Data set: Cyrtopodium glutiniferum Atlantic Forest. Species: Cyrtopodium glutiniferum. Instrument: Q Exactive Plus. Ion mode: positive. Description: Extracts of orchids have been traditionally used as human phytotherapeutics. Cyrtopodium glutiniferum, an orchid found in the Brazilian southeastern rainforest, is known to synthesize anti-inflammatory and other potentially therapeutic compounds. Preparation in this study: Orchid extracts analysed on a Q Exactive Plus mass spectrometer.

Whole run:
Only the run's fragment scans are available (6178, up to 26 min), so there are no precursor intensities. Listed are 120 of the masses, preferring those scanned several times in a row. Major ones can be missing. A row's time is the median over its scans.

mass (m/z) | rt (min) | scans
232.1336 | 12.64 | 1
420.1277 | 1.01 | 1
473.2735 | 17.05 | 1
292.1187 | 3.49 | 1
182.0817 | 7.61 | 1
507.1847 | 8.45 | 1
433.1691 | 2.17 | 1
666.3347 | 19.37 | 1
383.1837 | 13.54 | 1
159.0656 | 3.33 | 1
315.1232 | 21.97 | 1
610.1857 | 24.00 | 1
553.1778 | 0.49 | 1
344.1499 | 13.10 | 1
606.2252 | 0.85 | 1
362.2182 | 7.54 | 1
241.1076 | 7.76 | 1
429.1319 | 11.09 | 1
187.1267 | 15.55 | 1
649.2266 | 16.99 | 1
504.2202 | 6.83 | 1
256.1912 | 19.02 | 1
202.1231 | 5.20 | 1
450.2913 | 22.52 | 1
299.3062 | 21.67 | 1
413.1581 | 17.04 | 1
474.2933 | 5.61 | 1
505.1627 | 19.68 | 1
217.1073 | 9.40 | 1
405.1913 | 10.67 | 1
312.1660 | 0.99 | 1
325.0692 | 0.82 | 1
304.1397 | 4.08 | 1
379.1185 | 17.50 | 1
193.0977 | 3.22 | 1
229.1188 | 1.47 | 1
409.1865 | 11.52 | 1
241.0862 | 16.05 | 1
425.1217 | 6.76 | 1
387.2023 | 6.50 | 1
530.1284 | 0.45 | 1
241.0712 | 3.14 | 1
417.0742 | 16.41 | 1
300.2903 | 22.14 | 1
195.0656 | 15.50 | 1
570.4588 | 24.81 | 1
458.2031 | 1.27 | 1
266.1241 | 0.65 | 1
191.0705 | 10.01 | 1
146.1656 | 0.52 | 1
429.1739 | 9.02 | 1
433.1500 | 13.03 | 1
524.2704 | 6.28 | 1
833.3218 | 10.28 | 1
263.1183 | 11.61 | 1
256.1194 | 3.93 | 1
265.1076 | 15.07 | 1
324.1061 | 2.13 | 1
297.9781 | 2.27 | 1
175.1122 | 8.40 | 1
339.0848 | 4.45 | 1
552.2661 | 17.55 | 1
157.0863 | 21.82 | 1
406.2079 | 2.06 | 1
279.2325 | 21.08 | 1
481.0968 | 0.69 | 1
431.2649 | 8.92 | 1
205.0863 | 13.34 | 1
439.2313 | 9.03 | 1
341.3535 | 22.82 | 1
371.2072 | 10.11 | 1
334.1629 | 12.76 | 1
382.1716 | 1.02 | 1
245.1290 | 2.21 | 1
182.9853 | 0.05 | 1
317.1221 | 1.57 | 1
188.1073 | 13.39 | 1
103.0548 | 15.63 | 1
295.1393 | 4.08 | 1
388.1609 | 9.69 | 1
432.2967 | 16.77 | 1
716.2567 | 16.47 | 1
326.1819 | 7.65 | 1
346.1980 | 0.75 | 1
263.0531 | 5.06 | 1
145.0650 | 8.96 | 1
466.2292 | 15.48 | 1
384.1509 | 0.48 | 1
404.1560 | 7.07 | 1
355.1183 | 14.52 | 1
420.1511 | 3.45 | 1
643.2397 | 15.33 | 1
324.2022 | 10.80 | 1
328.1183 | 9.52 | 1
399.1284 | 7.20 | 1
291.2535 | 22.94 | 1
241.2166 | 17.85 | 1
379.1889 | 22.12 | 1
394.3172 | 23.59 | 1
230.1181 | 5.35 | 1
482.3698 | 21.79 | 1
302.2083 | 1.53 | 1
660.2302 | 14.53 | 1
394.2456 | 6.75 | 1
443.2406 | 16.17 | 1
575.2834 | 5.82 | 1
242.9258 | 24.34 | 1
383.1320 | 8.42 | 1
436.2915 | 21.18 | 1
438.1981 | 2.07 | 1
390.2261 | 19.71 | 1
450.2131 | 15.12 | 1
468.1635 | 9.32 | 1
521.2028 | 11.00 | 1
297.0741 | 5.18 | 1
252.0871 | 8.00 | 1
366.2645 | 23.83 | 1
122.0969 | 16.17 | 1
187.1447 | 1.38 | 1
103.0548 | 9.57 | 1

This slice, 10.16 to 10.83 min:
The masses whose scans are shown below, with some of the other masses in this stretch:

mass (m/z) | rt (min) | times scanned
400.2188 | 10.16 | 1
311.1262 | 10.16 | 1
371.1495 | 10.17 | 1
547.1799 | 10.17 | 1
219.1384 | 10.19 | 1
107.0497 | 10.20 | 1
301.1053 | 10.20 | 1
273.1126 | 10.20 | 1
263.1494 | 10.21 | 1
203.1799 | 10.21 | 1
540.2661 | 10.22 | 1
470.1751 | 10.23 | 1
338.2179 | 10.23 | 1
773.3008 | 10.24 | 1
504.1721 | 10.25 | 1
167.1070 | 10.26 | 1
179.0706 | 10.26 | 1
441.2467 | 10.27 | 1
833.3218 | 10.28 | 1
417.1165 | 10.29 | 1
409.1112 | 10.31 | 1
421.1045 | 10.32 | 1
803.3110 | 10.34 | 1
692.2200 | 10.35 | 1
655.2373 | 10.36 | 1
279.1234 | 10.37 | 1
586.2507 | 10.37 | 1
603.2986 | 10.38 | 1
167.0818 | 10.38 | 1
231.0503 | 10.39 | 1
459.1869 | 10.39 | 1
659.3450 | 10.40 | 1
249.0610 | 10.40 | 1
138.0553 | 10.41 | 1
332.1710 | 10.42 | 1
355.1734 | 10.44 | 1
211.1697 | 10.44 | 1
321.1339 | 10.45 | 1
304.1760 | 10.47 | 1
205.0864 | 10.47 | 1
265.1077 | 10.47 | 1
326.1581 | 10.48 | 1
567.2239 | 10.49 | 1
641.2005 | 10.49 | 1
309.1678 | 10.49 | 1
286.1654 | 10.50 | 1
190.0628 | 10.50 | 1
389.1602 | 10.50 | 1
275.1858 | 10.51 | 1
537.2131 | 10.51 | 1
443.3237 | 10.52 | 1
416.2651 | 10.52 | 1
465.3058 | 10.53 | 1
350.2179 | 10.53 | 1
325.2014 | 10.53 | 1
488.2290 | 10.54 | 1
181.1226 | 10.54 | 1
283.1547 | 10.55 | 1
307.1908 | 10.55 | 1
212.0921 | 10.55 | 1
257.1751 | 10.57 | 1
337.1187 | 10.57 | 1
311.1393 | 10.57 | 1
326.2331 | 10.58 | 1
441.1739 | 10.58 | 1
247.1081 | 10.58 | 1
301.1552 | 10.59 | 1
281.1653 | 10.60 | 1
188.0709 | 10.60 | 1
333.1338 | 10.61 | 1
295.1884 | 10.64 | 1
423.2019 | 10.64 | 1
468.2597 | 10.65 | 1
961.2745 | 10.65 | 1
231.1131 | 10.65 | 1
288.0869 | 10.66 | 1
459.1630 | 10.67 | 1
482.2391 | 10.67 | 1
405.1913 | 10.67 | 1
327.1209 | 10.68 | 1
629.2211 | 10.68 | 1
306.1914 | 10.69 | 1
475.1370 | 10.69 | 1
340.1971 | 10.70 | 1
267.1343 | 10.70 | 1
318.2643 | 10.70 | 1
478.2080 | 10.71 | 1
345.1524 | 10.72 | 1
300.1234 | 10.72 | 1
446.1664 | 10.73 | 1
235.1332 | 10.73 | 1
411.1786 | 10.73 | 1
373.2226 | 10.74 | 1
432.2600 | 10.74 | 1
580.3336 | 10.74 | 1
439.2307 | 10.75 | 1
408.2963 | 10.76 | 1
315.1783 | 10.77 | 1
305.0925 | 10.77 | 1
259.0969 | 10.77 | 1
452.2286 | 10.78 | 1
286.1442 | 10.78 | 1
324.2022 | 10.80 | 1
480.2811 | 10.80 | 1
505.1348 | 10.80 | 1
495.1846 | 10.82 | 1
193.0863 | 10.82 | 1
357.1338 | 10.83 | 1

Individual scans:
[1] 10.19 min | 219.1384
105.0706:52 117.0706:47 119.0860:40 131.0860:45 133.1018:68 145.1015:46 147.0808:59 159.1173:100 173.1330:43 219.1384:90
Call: Composition C14H19O2+; not identified further.
Assigned peaks:
- 105.0706: C8H9+
- 117.0706: C9H9+
- 119.0860: C9H11+
- 131.0860: C10H11+
- 133.1018: C10H13+
- 145.1015: C11H13+
- 147.0808: C10H11O+
- 159.1173: C12H15+
- 173.1330: C13H17+
- 219.1384: C14H19O2+ precursor

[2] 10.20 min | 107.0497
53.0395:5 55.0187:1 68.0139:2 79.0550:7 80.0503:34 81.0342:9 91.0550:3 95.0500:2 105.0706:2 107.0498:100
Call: Composition C7H7O+; not identified further.

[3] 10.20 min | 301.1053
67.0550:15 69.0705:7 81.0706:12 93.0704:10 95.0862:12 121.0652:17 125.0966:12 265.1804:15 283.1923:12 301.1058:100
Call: Tentatively the lipid MG 9:1;O2 (C12H22O6, [M+K]+). This ion alone may not settle the call.
Assigned peaks:
- 67.0550: C5H7+
- 69.0705: C5H9+
- 81.0706: C6H9+
- 93.0704: C7H9+
- 95.0862: C7H11+
- 121.0652: C8H9O+
- 125.0966: C8H13O+
- 301.1058: C12H22KO6+ precursor

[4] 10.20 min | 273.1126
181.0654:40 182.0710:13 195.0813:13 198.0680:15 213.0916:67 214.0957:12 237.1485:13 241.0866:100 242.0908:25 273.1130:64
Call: Likely formula C16H16O4 ([M+H]+, ion C16H17O4+).
Assigned peaks:
- 181.0654: C13H9O+
- 195.0813: C14H11O+
- 198.0680: C13H10O2+•
- 213.0916: C14H13O2+
- 241.0866: C15H13O3+
- 273.1130: C16H17O4+ precursor

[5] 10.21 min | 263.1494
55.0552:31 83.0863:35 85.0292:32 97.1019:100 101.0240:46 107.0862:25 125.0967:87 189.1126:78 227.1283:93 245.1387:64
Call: Elutes with scan 3, and together they fit one molecule, C12H22O6, as [M+K]+ there and [M+H]+ here. Level 3: C12H22O6 | [M+H]+ | MG 9:1;O2 or isomer. The places of the oxygens and of any double bond are not determined. Compound class: monoacylglycerol.
Assigned peaks:
- 55.0552: C4H7+
- 83.0863: C6H11+
- 97.1019: C7H13+
- 107.0862: C8H11+
- 125.0967: C8H13O+
- 189.1126: C9H17O4+
- 227.1283: C12H19O4+

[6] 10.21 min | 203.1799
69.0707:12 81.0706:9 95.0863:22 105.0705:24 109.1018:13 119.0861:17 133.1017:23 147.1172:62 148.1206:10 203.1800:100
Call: Composition C15H23+; not identified further.
Assigned peaks:
- 69.0707: C5H9+
- 81.0706: C6H9+
- 95.0863: C7H11+
- 105.0705: C8H9+
- 109.1018: C8H13+
- 119.0861: C9H11+
- 133.1017: C10H13+
- 147.1172: C11H15+
- 203.1800: C15H23+ precursor

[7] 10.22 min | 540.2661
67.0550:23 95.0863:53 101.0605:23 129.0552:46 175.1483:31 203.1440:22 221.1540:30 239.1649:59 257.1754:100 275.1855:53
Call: Ion formula probably C23H42NO13+.
Assigned peaks:
- 67.0550: C5H7+
- 95.0863: C7H11+
- 101.0605: C5H9O2+
- 129.0552: C6H9O3+
- 175.1483: C13H19+
- 203.1440: C14H19O+
- 221.1540: C14H21O2+
- 239.1649: C14H23O3+
- 257.1754: C14H25O4+

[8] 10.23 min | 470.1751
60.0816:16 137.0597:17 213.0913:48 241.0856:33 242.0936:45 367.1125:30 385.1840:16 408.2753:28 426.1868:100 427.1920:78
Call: Neutral losses: CO2 to 426.1868. Small ions: 60.0816 C3H10N+.

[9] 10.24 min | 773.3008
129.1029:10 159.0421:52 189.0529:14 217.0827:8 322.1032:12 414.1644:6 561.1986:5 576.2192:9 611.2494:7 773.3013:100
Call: Neutral losses: C6H10O5 to 611.2494. Small ions: 129.1029 C6H13N2O+.

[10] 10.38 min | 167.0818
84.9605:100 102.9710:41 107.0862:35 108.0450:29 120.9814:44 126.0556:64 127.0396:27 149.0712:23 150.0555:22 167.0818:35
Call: Composition C8H11N2O2+; not identified further.

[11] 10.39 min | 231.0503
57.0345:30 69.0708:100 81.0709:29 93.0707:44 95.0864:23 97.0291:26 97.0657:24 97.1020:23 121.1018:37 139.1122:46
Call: Ion formula probably C9H11O7+. This ion alone may not settle the call.
Assigned peaks:
- 57.0345: C3H5O+
- 69.0708: C5H9+
- 81.0709: C6H9+
- 97.0291: C5H5O2+
- 97.0657: C6H9O+

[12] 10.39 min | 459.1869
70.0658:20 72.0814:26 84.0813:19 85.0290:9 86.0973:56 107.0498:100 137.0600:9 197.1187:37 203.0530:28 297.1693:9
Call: Small ions: 107.0498 C7H7O+, 86.0973 C5H12N+, 85.0290 C4H5O2+, 84.0813 C5H10N+, 72.0814 C4H10N+, 70.0658 C4H8N+. Possible markers: 86.0973 (leucine or isoleucine immonium), 84.0813 (lysine or pipecolate immonium), 70.0658 (proline immonium).

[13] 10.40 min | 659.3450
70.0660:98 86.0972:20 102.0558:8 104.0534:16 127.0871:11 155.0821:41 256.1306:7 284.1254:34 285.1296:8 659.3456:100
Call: Small ions: 155.0821 C7H11N2O2+, 127.0871 C6H11N2O+, 102.0558 C4H8NO2+, 86.0972 C5H12N+. Possible markers: 86.0972 (leucine or isoleucine immonium).

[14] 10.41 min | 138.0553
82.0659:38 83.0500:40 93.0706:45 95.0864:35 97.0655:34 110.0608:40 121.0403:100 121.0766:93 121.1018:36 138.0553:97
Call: Neutral losses: CO to 110.0608. Small ions: 110.0608 C6H8NO+, 83.0500 C5H7O+, 82.0659 C5H8N+.

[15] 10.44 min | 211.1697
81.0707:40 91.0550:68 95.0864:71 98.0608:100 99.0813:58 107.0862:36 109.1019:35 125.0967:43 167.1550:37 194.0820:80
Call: Likely formula C13H22O2 ([M+H]+, ion C13H23O2+).
Assigned peaks:
- 81.0707: C6H9+
- 91.0550: C7H7+
- 95.0864: C7H11+
- 99.0813: C6H11O+
- 107.0862: C8H11+
- 109.1019: C8H13+
- 125.0967: C8H13O+

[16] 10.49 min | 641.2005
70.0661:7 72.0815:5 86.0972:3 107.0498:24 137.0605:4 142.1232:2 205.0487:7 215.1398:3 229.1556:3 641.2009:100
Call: Small ions: 142.1232 C8H16NO+, 137.0605 C8H9O2+, 107.0498 C7H7O+, 86.0972 C5H12N+, 72.0815 C4H10N+.

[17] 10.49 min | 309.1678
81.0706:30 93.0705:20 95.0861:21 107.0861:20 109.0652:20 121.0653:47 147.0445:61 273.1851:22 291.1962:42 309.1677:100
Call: Likely formula C15H26O5 ([M+Na]+, ion C15H26NaO5+).
Assigned peaks:
- 81.0706: C6H9+
- 93.0705: C7H9+
- 95.0861: C7H11+
- 107.0861: C8H11+
- 109.0652: C7H9O+
- 121.0653: C8H9O+
- 147.0445: C9H7O2+
- 309.1677: C15H26NaO5+ precursor

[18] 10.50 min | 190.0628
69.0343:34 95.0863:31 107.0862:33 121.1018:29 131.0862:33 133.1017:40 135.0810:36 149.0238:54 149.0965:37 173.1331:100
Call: Small ions: 149.0238 C8H5O3+, 107.0862 C8H11+, 95.0863 C7H11+, 69.0343 C4H5O+. Possible markers: 149.0238 (phthalate).

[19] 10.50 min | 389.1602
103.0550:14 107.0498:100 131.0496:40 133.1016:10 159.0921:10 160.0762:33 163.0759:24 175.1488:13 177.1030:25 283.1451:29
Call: Likely formula C21H24O7 ([M+H]+, ion C21H25O7+).
Assigned peaks:
- 103.0550: C8H7+
- 107.0498: C7H7O+
- 131.0496: C9H7O+
- 133.1016: C10H13+
- 163.0759: C10H11O2+
- 175.1488: C13H19+

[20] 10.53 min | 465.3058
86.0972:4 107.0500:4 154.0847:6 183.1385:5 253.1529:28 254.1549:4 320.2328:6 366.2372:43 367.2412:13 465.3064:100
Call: Likely formula C22H42N4O5 ([M+Na]+, ion C22H42N4NaO5+).

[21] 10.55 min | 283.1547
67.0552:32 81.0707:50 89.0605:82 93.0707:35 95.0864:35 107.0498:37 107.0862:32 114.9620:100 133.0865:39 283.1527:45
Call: Ion formula probably C15H23O5+. The call may need more than this one scan.
Assigned peaks:
- 67.0552: C5H7+
- 81.0707: C6H9+
- 89.0605: C4H9O2+
- 93.0707: C7H9+
- 95.0864: C7H11+
- 107.0498: C7H7O+
- 107.0862: C8H11+
- 133.0865: C6H13O3+
- 283.1527: C15H23O5+ precursor

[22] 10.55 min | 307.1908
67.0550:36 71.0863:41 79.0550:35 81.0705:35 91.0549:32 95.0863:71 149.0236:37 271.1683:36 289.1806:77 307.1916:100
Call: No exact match. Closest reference: FA 18:2;O3 ([M+H-2H2O]+ 293.2111), shifted by +13.9793 (+O -H2). 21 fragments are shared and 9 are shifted. That gives C18H27O4+. The scaffold is a hypothesis.
Assigned peaks:
- 67.0550: C5H7+
- 79.0550: C6H7+
- 81.0705: C6H9+
- 91.0549: C7H7+
- 95.0863: C7H11+
- 289.1806: C18H25O3+
- 307.1916: C18H27O4+ precursor

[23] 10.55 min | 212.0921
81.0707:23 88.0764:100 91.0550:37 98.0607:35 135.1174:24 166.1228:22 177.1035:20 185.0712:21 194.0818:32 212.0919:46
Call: Likely formula C10H13NO4 ([M+H]+, ion C10H14NO4+).
Assigned peaks:
- 81.0707: C6H9+
- 88.0764: C4H10NO+
- 91.0550: C7H7+
- 98.0607: C5H8NO+
- 194.0818: C10H12NO3+
- 212.0919: C10H14NO4+ precursor

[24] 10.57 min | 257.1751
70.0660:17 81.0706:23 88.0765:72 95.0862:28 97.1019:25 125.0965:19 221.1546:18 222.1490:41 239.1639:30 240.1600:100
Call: Neutral losses: 2 H2O to 221.1546. Small ions: 125.0965 C8H13O+, 97.1019 C7H13+, 95.0862 C7H11+, 81.0706 C6H9+, 70.0660 C4H8N+. Possible markers: 70.0660 (proline immonium).

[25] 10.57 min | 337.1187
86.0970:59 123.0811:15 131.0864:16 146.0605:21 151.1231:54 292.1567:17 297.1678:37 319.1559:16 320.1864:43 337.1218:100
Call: Ion formula probably C19H17N2O4+. This scan alone may not settle the call.

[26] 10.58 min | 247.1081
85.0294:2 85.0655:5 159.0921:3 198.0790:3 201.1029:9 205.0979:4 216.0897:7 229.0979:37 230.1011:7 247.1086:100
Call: Likely formula C13H14N2O3 ([M+H]+, ion C13H15N2O3+).
Assigned peaks:
- 85.0294: C4H5O2+
- 85.0655: C5H9O+
- 159.0921: C10H11N2+
- 201.1029: C12H13N2O+
- 205.0979: C11H13N2O2+
- 216.0897: C12H12N2O2+•
- 229.0979: C13H13N2O2+
- 247.1086: C13H15N2O3+ precursor

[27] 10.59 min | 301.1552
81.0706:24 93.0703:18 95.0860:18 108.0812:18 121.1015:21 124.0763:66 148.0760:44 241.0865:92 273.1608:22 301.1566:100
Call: Composition C17H21N2O3+; not identified further.
Assigned peaks:
- 81.0706: C6H9+
- 93.0703: C7H9+
- 95.0860: C7H11+
- 108.0812: C7H10N+
- 121.1015: C9H13+
- 124.0763: C7H10NO+
- 148.0760: C9H10NO+
- 241.0865: C15H13O3+
- 273.1608: C16H21N2O2+
- 301.1566: C17H21N2O3+ precursor

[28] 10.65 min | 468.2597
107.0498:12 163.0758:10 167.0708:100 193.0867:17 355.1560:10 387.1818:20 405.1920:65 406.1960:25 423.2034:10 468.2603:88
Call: Likely formula C24H34O8 ([M+NH4]+, ion C24H38NO8+).
Assigned peaks:
- 107.0498: C7H7O+
- 163.0758: C10H11O2+
- 167.0708: C9H11O3+
- 193.0867: C11H13O3+
- 355.1560: C21H23O5+
- 387.1818: C22H27O6+
- 405.1920: C22H29O7+
- 423.2034: C22H31O8+
- 468.2603: C24H38NO8+ precursor

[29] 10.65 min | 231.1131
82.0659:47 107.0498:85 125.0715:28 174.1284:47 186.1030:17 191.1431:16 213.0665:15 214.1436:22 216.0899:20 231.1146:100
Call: Likely formula C13H14N2O2 ([M+H]+, ion C13H15N2O2+).
Assigned peaks:
- 82.0659: C5H8N+
- 107.0498: C7H7O+
- 125.0715: C6H9N2O+
- 216.0899: C12H12N2O2+•
- 231.1146: C13H15N2O2+ precursor
Chance of each structure for C13H14N2O2 [M+H]+:
- N-[(4-hydroxyphenyl)methyl]-1-methylpyrrole-2-carboxamide, Cn1cccc1C(=O)NCc1ccc(O)cc1 17%
- none of these 83%

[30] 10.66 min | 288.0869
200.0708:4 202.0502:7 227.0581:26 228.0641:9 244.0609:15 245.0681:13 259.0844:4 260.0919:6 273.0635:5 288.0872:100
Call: Likely formula C15H13NO5 ([M+H]+, ion C15H14NO5+).
Assigned peaks:
- 200.0708: C12H10NO2+
- 202.0502: C11H8NO3+
- 227.0581: C13H9NO3+•
- 244.0609: C13H10NO4+
- 259.0844: C14H13NO4+•
- 288.0872: C15H14NO5+ precursor

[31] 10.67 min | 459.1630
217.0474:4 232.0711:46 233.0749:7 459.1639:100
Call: Likely formula C22H28O9 ([M+Na]+, ion C22H28NaO9+).
Assigned peaks:
- 217.0474: C10H10NaO4+
- 232.0711: C11H13NaO4+•
- 459.1639: C22H28NaO9+ precursor
Chance of each structure for C22H28O9 [M+Na]+:
- COc1cc(C(O)C(CO)Oc2c(OC)cc(C=CCO)cc2OC)cc(OC)c1O 49%
- none of these 51%

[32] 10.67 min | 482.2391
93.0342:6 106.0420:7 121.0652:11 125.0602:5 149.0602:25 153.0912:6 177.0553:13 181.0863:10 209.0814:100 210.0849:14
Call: Likely formula C24H32O9 ([M+NH4]+, ion C24H36NO9+).
Assigned peaks:
- 93.0342: C6H5O+
- 121.0652: C8H9O+
- 125.0602: C7H9O2+
- 149.0602: C9H9O2+
- 153.0912: C9H13O2+
- 177.0553: C10H9O3+
- 181.0863: C10H13O3+
- 209.0814: C11H13O4+

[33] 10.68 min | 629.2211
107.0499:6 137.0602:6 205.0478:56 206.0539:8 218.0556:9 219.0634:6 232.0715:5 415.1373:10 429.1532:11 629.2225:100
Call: Likely formula C30H38O13 ([M+Na]+, ion C30H38NaO13+).
Assigned peaks:
- 107.0499: C7H7O+
- 137.0602: C8H9O2+
- 205.0478: C9H10NaO4+
- 218.0556: C10H11NaO4+•
- 219.0634: C10H12NaO4+
- 429.1532: C21H26NaO8+
- 629.2225: C30H38NaO13+ precursor
Chance of each structure for C30H38O13 [M+Na]+:
- COc1cc(C(O)C(CO)Oc2c(OC)cc(C(O)C(CO)Oc3c(OC)cc(CO)cc3OC)cc2OC)ccc1O (in silico) 19%
- none of these 81%

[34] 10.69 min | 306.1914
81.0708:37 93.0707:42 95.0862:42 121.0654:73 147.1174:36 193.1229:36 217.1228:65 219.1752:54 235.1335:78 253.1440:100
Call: Composition C14H28NO6+; not identified further.
Assigned peaks:
- 81.0708: C6H9+
- 93.0707: C7H9+
- 95.0862: C7H11+
- 121.0654: C8H9O+
- 147.1174: C11H15+
- 193.1229: C12H17O2+
- 217.1228: C14H17O2+
- 235.1335: C14H19O3+
- 253.1440: C14H21O4+

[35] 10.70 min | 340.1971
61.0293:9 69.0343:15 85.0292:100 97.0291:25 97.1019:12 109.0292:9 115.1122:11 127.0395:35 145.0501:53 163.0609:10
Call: Likely formula C14H26O8 ([M+NH4]+, ion C14H30NO8+). Likely class: Fatty Acyls.
Assigned peaks:
- 61.0293: C2H5O2+
- 69.0343: C4H5O+
- 85.0292: C4H5O2+
- 97.0291: C5H5O2+
- 97.1019: C7H13+
- 109.0292: C6H5O2+
- 115.1122: C7H15O+
- 127.0395: C6H7O3+
- 145.0501: C6H9O4+
- 163.0609: C6H11O5+
Chance of each structure for C14H26O8 [M+NH4]+:
- CCCCCCC(OC1OC(CO)C(O)C(O)C1O)C(=O)O (in silico) 13%
- none of these 87%

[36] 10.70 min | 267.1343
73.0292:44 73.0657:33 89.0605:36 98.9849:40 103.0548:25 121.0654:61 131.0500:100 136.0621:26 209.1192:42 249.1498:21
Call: Small ions: 136.0621 C5H6N5+, 121.0654 C8H9O+, 103.0548 C8H7+, 89.0605 C4H9O2+, 73.0657 C4H9O+, 73.0292 C3H5O2+. Possible markers: 136.0621 (protonated adenine), 89.0605 (polyethylene glycol unit). Ranked ion formulas (unconfirmed): C13H19N2O4+, score 0.39.

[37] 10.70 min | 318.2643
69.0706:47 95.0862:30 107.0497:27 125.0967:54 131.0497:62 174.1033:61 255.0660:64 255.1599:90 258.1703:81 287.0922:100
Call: Small ions: 174.1033 C10H12N3+, 107.0497 C7H7O+, 95.0862 C7H11+, 69.0706 C5H9+.

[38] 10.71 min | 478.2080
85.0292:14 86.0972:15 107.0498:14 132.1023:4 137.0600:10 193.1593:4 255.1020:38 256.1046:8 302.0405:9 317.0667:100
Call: Ion formula probably C24H32NO9+.
Assigned peaks:
- 85.0292: C4H5O2+
- 86.0972: C5H12N+
- 107.0498: C7H7O+
- 132.1023: C6H14NO2+
- 137.0600: C8H9O2+
- 255.1020: C16H15O3+
- 317.0667: C16H13O7+

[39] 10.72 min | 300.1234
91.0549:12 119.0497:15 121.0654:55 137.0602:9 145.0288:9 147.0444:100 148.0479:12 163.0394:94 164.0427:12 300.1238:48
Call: Composition C17H18NO4+; not identified further.
Assigned peaks:
- 91.0549: C7H7+
- 119.0497: C8H7O+
- 121.0654: C8H9O+
- 137.0602: C8H9O2+
- 145.0288: C9H5O2+
- 147.0444: C9H7O2+
- 163.0394: C9H7O3+
- 300.1238: C17H18NO4+ precursor

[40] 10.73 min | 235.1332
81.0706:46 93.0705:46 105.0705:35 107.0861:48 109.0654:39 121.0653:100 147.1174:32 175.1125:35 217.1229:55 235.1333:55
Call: Composition C14H19O3+; not identified further.
Assigned peaks:
- 81.0706: C6H9+
- 93.0705: C7H9+
- 105.0705: C8H9+
- 107.0861: C8H11+
- 109.0654: C7H9O+
- 121.0653: C8H9O+
- 147.1174: C11H15+
- 175.1125: C12H15O+
- 217.1229: C14H17O2+
- 235.1333: C14H19O3+ precursor

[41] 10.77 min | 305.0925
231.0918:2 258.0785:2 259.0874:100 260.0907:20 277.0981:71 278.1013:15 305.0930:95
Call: Likely formula C18H12N2O3 ([M+H]+, ion C18H13N2O3+).
Assigned peaks:
- 259.0874: C17H11N2O+
- 277.0981: C17H13N2O2+
- 305.0930: C18H13N2O3+ precursor
Chance of each structure for C18H12N2O3 [M+H]+:
- O=C(O)c1cc2c([nH]c3ccccc32)c(-c2ccc(O)cc2)n1 47%
- O=C(O)c1cc2c([nH]c3ccccc32)c(-c2cccc(O)c2)n1 13%
- 6-phenoxy-9H-pyrido[3,4-b]indole-3-carboxylic acid, O=C(O)c1cc2c(cn1)[nH]c1ccc(Oc3ccccc3)cc12 5%
- none of these 35%

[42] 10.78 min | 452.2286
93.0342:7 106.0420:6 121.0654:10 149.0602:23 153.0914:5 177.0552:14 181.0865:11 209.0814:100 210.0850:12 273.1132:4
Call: Likely formula C23H30O8 ([M+NH4]+, ion C23H34NO8+).
Assigned peaks:
- 93.0342: C6H5O+
- 121.0654: C8H9O+
- 149.0602: C9H9O2+
- 153.0914: C9H13O2+
- 177.0552: C10H9O3+
- 181.0865: C10H13O3+
- 209.0814: C11H13O4+
- 273.1132: C16H17O4+
Chance of each structure for C23H30O8 [M+NH4]+:
- Myristicanol A, COc1cc(C(O)C(C)Oc2c(OC)cc(C=CCO)cc2OC)cc(OC)c1OC 15%
- COc1cc(C(OC)C(C)Oc2c(OC)cc(C=CCO)cc2OC)cc(OC)c1O (in silico) 8%
- none of these 77%

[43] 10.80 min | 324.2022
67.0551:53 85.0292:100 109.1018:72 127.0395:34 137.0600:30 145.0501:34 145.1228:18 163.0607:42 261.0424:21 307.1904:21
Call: Likely formula C14H26O7 ([M+NH4]+, ion C14H30NO7+).
Assigned peaks:
- 67.0551: C5H7+
- 85.0292: C4H5O2+
- 109.1018: C8H13+
- 127.0395: C6H7O3+
- 137.0600: C8H9O2+
- 145.0501: C6H9O4+
- 145.1228: C8H17O2+
- 163.0607: C6H11O5+

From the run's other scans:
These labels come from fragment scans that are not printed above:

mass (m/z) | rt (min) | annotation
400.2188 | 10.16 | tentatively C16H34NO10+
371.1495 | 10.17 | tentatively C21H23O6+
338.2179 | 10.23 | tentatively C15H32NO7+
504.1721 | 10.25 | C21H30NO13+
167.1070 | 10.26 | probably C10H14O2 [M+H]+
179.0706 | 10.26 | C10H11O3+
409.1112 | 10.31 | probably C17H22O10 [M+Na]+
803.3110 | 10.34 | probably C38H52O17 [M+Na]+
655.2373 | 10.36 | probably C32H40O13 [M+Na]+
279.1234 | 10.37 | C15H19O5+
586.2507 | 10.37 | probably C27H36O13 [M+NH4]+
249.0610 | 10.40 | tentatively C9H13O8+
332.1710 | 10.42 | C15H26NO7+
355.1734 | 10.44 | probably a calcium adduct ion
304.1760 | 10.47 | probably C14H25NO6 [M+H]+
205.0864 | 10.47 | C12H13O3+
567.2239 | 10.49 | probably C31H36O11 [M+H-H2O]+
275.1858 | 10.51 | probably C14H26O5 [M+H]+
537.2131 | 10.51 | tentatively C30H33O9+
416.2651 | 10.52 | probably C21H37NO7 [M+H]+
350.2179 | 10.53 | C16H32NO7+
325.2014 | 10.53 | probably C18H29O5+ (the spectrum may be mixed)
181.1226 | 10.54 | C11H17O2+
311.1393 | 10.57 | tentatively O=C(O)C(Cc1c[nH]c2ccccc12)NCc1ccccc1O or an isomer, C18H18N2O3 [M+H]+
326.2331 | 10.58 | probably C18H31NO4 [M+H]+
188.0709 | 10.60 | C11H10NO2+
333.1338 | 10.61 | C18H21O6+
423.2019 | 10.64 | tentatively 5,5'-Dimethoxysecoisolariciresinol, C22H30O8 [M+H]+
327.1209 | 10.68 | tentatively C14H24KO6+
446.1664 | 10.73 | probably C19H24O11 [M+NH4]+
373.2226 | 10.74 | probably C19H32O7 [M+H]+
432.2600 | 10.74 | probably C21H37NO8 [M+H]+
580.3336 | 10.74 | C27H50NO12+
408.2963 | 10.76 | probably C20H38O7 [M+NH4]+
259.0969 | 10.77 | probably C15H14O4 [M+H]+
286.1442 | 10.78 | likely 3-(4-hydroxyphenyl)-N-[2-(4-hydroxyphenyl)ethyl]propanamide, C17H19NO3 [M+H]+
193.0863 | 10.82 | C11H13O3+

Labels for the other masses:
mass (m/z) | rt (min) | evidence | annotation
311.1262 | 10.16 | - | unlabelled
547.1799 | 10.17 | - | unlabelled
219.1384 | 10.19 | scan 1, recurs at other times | C14H19O2+ (perhaps background, or a peak's tail)
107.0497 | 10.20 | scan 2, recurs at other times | probably C7H7O+ (perhaps background, or a peak's tail)
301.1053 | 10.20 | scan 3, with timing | probably [M+K]+ of the molecule that gives 263.1494 (tentatively MG 9:1;O2 or an isomer)
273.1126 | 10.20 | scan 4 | probably C16H16O4 [M+H]+
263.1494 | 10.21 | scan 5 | tentatively MG 9:1;O2 or an isomer, C12H22O6 [M+H]+
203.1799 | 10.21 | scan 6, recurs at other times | C15H23+ (perhaps background, or a peak's tail)
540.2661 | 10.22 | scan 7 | tentatively C23H42NO13+
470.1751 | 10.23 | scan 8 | unlabelled
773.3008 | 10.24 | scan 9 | unlabelled
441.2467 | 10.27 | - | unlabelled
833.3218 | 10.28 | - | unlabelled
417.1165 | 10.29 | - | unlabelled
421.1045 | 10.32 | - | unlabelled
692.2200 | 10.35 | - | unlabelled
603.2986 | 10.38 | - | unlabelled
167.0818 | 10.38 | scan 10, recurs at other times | probably C8H11N2O2+ (perhaps background, or a peak's tail)
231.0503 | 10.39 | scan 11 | tentatively C9H11O7+
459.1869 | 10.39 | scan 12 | unlabelled
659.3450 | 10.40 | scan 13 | unlabelled
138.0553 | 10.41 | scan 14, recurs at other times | unlabelled (perhaps background, or a peak's tail)
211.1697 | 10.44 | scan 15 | probably C13H22O2 [M+H]+
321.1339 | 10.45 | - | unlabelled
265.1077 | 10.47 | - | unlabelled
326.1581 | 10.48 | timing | probably [M+Na]+ of the molecule that gives 304.1760 (C14H25NO6)
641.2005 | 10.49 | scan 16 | unlabelled
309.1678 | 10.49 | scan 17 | probably C15H26O5 [M+Na]+
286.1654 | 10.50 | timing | probably [M+H-H2O]+ of the molecule that gives 304.1760 (C14H25NO6)
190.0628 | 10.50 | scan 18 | unlabelled
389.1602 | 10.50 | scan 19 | probably C21H24O7 [M+H]+
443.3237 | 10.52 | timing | probably [M+H]+ of the molecule that gives 465.3058 (C22H42N4O5)
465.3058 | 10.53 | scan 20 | probably C22H42N4O5 [M+Na]+
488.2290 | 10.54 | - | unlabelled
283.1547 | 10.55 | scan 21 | tentatively C15H23O5+
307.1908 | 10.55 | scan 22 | C18H27O4+
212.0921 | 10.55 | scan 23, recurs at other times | probably C10H13NO4 [M+H]+ (perhaps background, or a peak's tail)
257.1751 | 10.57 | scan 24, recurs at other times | unlabelled (perhaps background, or a peak's tail)
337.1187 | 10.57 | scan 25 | tentatively C19H17N2O4+
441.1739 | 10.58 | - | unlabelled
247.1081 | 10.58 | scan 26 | probably C13H14N2O3 [M+H]+
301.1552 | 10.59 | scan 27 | C17H21N2O3+
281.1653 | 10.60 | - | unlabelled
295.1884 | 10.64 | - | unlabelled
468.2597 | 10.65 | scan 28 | probably C24H34O8 [M+NH4]+
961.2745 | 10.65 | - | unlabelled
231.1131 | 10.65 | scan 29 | probably C13H14N2O2 [M+H]+
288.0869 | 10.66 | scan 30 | probably C15H13NO5 [M+H]+
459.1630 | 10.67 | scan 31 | probably C22H28O9 [M+Na]+
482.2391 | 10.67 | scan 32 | probably C24H32O9 [M+NH4]+
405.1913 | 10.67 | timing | probably [M+H-H2O]+ of the molecule that gives 423.2019 (tentatively 5,5'-Dimethoxysecoisolariciresinol)
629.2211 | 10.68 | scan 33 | probably C30H38O13 [M+Na]+
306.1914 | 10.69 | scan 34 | C14H28NO6+
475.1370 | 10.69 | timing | probably [M+K]+ of the molecule that gives 459.1630 (C22H28O9)
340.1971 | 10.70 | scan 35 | probably C14H26O8 [M+NH4]+
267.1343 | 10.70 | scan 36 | unlabelled
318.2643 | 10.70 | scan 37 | unlabelled
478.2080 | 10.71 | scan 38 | tentatively C24H32NO9+
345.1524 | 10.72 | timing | probably [M+Na]+ of the molecule that gives 340.1971 (C14H26O8)
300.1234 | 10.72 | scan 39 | C17H18NO4+
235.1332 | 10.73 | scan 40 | C14H19O3+
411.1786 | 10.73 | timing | probably [M+K]+ of the molecule that gives 373.2226 (C19H32O7)
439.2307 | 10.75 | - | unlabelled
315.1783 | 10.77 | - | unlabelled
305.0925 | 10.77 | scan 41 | probably C18H12N2O3 [M+H]+
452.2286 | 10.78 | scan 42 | probably C23H30O8 [M+NH4]+
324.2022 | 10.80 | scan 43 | probably C14H26O7 [M+NH4]+
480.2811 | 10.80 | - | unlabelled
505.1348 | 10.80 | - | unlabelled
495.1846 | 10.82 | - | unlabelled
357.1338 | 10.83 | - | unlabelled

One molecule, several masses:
- At 10.21 min, 2 masses probably come from one molecule, tentatively MG 9:1;O2 or an isomer (C12H22O6): 263.1494 [M+H]+ and 301.1053 [M+K]+.
- At 10.47 min, 3 masses probably come from one molecule, C14H25NO6: 304.1760 [M+H]+, 326.1581 [M+Na]+ and 286.1654 [M+H-H2O]+.
- At 10.53 min, 2 masses probably come from one molecule, C22H42N4O5: 465.3058 [M+Na]+ and 443.3237 [M+H]+.
- At 10.64 min, 2 masses probably come from one molecule, tentatively 5,5'-Dimethoxysecoisolariciresinol (C22H30O8): 423.2019 [M+H]+ and 405.1913 [M+H-H2O]+.
- At 10.67 min, 2 masses probably come from one molecule, C22H28O9: 459.1630 [M+Na]+ and 475.1370 [M+K]+.
- At 10.70 min, 2 masses probably come from one molecule, C14H26O8: 340.1971 [M+NH4]+ and 345.1524 [M+Na]+.
- At 10.74 min, 2 masses probably come from one molecule, C19H32O7: 373.2226 [M+H]+ and 411.1786 [M+K]+.